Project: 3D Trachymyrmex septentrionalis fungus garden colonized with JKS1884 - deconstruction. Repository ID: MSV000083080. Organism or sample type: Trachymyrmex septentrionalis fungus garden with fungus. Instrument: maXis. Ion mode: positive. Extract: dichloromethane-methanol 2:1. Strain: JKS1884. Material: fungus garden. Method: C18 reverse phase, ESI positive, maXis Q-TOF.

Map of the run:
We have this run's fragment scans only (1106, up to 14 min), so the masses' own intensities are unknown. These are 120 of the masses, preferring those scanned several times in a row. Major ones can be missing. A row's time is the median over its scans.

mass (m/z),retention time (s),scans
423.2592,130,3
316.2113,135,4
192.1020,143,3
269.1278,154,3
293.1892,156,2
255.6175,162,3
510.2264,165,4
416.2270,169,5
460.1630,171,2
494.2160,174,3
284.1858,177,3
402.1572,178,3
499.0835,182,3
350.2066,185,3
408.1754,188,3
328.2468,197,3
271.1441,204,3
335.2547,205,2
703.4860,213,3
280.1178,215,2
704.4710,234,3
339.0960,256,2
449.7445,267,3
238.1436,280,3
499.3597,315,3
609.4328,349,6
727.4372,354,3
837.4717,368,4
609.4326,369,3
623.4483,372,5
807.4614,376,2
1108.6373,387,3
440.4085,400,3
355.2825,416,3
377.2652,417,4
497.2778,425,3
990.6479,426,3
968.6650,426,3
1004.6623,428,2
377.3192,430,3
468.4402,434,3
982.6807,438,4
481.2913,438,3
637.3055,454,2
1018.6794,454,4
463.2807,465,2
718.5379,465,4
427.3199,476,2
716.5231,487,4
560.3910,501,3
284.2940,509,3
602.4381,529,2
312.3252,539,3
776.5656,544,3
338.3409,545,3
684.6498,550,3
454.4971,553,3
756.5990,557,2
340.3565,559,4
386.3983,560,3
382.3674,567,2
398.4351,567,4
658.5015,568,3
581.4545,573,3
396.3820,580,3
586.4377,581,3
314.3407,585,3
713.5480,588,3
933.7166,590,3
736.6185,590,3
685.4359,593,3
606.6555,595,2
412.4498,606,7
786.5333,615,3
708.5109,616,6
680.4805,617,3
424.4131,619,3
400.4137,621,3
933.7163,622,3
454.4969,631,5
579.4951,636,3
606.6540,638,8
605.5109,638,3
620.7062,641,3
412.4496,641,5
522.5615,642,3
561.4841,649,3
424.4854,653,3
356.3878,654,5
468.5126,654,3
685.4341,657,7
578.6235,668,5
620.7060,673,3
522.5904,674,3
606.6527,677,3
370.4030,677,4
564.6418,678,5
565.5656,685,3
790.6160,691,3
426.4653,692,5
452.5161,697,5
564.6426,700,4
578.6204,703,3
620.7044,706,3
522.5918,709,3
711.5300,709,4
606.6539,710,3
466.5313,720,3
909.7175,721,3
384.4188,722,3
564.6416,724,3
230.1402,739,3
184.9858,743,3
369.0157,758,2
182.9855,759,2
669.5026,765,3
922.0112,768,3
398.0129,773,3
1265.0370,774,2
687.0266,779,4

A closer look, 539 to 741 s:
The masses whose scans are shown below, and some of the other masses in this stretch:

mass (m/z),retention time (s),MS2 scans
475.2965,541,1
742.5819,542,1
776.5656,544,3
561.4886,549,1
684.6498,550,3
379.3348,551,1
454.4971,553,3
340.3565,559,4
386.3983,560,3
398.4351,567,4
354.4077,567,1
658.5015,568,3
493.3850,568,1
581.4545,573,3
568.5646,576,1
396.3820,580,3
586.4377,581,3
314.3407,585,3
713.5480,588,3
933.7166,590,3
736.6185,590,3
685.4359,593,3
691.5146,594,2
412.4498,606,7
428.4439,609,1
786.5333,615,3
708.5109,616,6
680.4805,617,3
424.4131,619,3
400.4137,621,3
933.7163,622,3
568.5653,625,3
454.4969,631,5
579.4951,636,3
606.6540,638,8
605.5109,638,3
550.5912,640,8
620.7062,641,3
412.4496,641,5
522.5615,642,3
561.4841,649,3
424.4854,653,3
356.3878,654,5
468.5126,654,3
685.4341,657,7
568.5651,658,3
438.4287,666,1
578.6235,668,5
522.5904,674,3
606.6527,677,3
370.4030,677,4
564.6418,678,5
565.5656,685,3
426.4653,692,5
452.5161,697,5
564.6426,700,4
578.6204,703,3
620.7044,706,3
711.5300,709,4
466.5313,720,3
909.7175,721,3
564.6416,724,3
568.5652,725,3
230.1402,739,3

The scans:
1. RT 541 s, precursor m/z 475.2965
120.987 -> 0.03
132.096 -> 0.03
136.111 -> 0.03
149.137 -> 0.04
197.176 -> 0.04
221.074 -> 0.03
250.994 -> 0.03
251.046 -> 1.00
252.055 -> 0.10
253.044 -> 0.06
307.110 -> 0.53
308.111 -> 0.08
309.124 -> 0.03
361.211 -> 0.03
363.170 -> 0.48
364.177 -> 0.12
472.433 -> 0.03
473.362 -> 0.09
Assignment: Ion C28H44O4P+, likely [M+H]+ of C28H43O4P; structure open. Class: Organic phosphoric acids and derivatives.
Peak formulas, by exact mass: 251.046 C12H12O4P+; 307.110 C16H20O4P+ (loss of C12H24)

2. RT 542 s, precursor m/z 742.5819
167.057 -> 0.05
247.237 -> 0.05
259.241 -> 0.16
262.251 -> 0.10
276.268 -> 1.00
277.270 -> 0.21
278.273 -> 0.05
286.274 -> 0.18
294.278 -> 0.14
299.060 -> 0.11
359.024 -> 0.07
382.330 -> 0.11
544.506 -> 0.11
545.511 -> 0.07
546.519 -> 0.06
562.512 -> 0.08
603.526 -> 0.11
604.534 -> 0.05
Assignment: [M+H]+ of HexCer 36:2;O3, C42H79NO9.
Peak formulas, by exact mass: 259.241 C19H31+; 276.268 C19H34N+; 286.274 C17H36NO2+; 545.511 C40H65+; 603.526 C38H69NO4+•; 604.534 C38H70NO4+ (loss of C4H10O5)

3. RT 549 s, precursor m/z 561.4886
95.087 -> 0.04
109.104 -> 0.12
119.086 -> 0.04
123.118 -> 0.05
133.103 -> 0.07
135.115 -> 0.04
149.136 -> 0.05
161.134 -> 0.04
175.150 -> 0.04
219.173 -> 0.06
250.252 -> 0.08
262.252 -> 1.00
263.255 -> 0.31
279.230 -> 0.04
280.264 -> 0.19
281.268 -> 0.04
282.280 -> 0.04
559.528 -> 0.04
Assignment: Ion formula probably C36H65O4+. The call may need more than this one scan. Some main peaks are unassigned, so the spectrum may be mixed.

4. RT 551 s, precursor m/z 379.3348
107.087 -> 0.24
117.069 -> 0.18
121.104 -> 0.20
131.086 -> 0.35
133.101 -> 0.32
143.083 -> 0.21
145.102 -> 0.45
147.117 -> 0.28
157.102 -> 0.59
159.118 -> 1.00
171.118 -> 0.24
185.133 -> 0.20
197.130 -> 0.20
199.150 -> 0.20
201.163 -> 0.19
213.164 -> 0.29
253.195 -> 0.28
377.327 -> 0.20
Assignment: Composition C28H43+; not identified further. Class: Steroids and steroid derivatives.
Peak formulas, by exact mass: 107.087 C8H11+; 131.086 C10H11+; 133.101 C10H13+; 145.102 C11H13+; 147.117 C11H15+; 157.102 C12H13+; 159.118 C12H15+; 185.133 C14H17+ (loss of C14H26); 213.164 C16H21+ (loss of C12H22); 253.195 C19H25+ (loss of C9H18)

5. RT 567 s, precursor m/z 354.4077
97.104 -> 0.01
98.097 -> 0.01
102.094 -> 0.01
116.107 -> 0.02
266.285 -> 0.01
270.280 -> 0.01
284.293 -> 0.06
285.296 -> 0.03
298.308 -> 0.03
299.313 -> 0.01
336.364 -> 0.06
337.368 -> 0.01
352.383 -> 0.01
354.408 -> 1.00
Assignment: Ion formula probably C24H52N+. A better scan would help confirm this.

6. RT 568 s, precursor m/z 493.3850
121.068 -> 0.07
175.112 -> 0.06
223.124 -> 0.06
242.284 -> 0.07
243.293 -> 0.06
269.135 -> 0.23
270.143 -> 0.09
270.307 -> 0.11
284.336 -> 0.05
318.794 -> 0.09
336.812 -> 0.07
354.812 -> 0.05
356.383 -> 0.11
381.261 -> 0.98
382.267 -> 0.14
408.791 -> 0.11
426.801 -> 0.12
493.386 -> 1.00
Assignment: Ranked ion formulas (unconfirmed): C25H53N2O7+ 0.09.

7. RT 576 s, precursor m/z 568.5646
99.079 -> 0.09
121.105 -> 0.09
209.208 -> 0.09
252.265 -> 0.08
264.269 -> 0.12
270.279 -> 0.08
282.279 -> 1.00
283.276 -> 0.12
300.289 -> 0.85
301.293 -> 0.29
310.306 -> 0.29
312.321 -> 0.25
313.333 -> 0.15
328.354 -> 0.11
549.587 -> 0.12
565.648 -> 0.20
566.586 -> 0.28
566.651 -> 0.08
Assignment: Ranked ion formulas (unconfirmed): C36H74NO3+ 0.33.

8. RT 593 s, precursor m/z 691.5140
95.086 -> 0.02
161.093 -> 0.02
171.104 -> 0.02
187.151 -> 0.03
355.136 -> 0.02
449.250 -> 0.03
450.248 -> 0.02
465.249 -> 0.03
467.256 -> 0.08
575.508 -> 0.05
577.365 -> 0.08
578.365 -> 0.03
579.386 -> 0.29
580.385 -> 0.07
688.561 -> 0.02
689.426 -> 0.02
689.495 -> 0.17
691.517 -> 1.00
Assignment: Low-mass fragments fit 95.086 C7H11+.

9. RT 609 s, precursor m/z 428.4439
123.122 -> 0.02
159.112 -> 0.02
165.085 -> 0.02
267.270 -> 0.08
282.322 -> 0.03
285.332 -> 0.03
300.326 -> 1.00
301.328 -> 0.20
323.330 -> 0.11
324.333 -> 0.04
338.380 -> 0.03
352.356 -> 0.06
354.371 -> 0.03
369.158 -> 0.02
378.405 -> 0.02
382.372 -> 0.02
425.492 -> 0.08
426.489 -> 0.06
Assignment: Ranked ion formulas (unconfirmed): C27H58NO2+ 0.13.

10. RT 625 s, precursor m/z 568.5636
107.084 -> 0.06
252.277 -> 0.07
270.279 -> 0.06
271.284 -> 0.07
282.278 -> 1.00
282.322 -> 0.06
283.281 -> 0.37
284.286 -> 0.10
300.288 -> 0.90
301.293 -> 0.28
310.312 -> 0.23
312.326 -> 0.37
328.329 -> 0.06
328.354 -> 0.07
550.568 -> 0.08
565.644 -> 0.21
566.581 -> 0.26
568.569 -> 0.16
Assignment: Composition C36H74NO3+; not identified further. A better scan would help confirm this.

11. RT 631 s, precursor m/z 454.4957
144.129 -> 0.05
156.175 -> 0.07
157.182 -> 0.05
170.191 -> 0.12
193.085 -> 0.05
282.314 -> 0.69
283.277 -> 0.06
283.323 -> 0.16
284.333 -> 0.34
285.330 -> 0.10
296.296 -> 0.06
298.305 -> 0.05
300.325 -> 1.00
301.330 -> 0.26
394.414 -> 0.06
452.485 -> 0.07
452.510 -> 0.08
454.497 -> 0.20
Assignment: Ion formula probably C30H64NO+.
Peak formulas, by exact mass: 156.175 C10H22N+; 170.191 C11H24N+; 282.314 C19H40N+ (loss of C11H24O); 284.333 C19H42N+ (loss of C11H22O); 300.325 C19H42NO+ (loss of C11H22); 454.497 C30H64NO+ (precursor)

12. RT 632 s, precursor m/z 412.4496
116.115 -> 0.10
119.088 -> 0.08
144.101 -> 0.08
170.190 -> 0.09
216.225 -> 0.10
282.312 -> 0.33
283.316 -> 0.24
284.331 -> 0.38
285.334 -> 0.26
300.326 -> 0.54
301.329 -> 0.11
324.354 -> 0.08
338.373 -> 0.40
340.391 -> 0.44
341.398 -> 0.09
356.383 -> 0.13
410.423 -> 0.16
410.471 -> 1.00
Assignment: Ion formula probably C27H58NO+. A better scan would help confirm this. Some main peaks are unassigned, so the spectrum may be mixed.

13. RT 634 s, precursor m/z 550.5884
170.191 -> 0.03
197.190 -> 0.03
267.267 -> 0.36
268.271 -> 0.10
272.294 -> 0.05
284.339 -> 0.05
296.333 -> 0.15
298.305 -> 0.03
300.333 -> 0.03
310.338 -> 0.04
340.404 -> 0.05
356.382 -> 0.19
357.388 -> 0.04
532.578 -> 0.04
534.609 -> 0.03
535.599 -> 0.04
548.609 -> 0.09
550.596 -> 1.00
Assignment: Ion formula probably C37H76NO+. A better scan would help confirm this.

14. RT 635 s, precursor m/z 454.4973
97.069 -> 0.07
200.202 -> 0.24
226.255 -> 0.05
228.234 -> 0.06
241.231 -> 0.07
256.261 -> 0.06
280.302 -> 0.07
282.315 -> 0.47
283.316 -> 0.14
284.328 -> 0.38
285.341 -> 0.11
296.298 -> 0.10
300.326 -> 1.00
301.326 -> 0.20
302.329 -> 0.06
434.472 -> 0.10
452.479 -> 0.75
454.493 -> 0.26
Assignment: Ion formula probably C30H64NO+. A better scan would help confirm this.
Peak formulas, by exact mass: 200.202 C12H26NO+; 282.315 C19H40N+ (loss of C11H24O); 300.326 C19H42NO+ (loss of C11H22)

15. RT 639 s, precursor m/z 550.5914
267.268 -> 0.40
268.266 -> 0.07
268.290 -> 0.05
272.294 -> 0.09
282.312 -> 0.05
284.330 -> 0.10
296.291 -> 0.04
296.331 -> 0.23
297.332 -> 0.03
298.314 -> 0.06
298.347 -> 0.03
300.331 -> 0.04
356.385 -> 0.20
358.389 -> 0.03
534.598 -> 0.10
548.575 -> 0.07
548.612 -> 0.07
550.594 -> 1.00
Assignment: Ion formula probably C37H76NO+. A better scan would help confirm this.
Peak formulas, by exact mass: 267.268 C18H35O+; 272.294 C17H38NO+; 284.330 C19H42N+; 296.331 C20H42N+; 298.347 C20H44N+; 550.594 C37H76NO+ (precursor)

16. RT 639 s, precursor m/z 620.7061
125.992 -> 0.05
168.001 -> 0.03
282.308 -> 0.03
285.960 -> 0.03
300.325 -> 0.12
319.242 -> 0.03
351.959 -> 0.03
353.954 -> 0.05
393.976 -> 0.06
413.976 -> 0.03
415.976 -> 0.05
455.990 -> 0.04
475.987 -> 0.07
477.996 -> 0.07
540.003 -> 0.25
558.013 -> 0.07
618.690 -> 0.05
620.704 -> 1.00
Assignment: Likely inorganic or metal-containing ion.

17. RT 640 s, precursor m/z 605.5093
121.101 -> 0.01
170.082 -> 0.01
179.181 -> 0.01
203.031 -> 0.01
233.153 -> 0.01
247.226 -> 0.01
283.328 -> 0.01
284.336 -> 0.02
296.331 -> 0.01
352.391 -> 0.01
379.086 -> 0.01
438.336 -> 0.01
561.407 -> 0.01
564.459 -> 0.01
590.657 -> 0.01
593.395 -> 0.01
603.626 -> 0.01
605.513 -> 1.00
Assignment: Low-mass fragments fit 170.082 C8H12NO3+, 121.101 C9H13+.

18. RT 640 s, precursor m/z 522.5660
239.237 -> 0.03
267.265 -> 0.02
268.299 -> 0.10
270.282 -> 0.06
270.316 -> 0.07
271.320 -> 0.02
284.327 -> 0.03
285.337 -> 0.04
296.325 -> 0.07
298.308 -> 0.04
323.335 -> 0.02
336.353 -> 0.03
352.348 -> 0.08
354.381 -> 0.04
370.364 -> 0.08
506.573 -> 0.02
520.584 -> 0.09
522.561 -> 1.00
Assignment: Unknown.

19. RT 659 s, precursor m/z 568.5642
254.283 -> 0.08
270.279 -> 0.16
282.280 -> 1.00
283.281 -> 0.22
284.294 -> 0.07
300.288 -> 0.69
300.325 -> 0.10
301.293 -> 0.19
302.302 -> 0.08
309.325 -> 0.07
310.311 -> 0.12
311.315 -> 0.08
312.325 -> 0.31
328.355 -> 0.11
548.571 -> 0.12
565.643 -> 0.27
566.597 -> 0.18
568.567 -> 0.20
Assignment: Composition C36H74NO3+; not identified further. A better scan would help confirm this.

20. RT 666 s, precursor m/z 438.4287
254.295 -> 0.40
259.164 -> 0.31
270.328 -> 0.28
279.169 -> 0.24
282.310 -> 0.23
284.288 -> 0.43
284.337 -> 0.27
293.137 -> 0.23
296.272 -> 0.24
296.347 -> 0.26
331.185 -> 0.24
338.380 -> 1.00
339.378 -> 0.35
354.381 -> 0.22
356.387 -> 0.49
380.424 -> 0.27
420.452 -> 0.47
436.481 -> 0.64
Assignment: Ion formula probably C28H56NO2+.

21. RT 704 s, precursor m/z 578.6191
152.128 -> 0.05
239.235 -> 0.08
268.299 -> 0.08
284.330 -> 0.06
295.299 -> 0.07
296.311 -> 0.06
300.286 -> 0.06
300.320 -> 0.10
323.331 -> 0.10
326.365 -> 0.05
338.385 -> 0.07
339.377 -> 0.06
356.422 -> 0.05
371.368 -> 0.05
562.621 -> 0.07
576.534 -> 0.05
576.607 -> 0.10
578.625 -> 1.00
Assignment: Ion formula probably C39H80NO+. A better scan would help confirm this.

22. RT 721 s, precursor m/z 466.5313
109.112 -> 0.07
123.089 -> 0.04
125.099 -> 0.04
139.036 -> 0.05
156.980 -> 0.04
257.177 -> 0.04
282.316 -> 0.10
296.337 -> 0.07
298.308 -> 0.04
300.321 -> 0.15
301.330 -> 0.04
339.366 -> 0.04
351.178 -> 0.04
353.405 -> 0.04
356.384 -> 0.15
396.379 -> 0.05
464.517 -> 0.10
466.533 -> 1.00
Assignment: Ion formula probably C32H68N+. A better scan would help confirm this.

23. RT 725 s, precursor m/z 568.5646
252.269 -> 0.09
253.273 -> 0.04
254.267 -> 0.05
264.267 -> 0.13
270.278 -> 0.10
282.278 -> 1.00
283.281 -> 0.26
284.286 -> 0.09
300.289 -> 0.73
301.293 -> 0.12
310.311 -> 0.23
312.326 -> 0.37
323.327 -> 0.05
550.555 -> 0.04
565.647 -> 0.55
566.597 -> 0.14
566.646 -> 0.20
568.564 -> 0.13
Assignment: Ion C36H74NO3+, likely [M+H]+ of C36H73NO3; structure open.

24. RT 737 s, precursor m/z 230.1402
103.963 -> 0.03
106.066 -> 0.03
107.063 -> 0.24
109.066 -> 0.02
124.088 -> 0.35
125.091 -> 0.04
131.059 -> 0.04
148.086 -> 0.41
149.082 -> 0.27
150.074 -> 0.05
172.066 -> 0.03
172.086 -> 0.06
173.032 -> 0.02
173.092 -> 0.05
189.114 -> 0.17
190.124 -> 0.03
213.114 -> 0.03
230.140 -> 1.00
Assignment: Composition C12H16N5+; not identified further. Class: Diazines.
Peak formulas, by exact mass: 106.066 C7H8N+ (loss of C5H8N4); 124.088 C6H10N3+ (loss of C6H6N2); 148.086 C8H10N3+ (loss of C4H6N2); 149.082 C7H9N4+ (loss of C5H7N); 172.086 C10H10N3+ (loss of C2H6N2); 189.114 C10H13N4+ (loss of C2H3N); 213.114 C12H13N4+ (loss of NH3); 230.140 C12H16N5+ (precursor)

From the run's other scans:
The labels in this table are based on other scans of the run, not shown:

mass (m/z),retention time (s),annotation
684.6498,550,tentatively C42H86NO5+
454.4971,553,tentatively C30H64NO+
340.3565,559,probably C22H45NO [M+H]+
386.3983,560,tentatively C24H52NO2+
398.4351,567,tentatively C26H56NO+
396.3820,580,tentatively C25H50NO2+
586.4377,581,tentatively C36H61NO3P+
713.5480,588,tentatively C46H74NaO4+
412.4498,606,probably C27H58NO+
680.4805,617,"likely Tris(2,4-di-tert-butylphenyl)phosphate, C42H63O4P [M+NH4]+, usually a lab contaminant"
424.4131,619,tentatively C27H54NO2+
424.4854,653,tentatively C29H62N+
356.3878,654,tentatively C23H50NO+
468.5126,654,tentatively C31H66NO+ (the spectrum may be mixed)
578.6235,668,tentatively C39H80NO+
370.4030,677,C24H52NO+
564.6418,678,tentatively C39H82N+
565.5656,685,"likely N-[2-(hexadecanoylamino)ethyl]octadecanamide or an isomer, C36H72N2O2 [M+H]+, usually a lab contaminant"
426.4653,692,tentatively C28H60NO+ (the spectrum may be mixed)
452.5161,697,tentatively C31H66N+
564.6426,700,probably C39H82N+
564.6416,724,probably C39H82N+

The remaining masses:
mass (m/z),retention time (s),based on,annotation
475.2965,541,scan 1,probably C28H43O4P [M+H]+
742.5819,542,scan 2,"HexCer 36:2;O3, C42H79NO9 [M+H]+"
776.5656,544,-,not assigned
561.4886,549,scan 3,tentatively C36H65O4+ (the spectrum may be mixed)
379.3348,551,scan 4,C28H43+
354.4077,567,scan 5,tentatively C24H52N+
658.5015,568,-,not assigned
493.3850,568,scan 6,not assigned
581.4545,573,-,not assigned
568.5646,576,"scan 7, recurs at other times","not assigned (perhaps background, or a peak's tail)"
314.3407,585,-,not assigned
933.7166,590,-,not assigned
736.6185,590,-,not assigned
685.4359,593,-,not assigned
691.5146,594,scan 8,not assigned
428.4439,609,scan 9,not assigned
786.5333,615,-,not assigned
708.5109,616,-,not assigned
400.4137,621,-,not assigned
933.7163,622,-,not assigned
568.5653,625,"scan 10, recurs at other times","probably C36H74NO3+ (perhaps background, or a peak's tail)"
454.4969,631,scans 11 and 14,tentatively C30H64NO+
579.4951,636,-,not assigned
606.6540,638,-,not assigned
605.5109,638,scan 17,not assigned
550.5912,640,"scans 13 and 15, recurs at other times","tentatively C37H76NO+ (perhaps background, or a peak's tail)"
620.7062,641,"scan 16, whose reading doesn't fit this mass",not assigned
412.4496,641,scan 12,tentatively C27H58NO+ (the spectrum may be mixed)
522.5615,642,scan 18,not assigned
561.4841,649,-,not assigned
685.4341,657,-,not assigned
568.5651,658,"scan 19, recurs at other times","probably C36H74NO3+ (perhaps background, or a peak's tail)"
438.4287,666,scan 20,tentatively C28H56NO2+
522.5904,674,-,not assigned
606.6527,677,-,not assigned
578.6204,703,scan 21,tentatively C39H80NO+
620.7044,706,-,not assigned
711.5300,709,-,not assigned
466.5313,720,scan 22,tentatively C32H68N+
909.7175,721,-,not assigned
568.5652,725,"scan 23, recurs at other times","probably C36H73NO3 [M+H]+ (perhaps background, or a peak's tail)"
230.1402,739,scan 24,C12H16N5+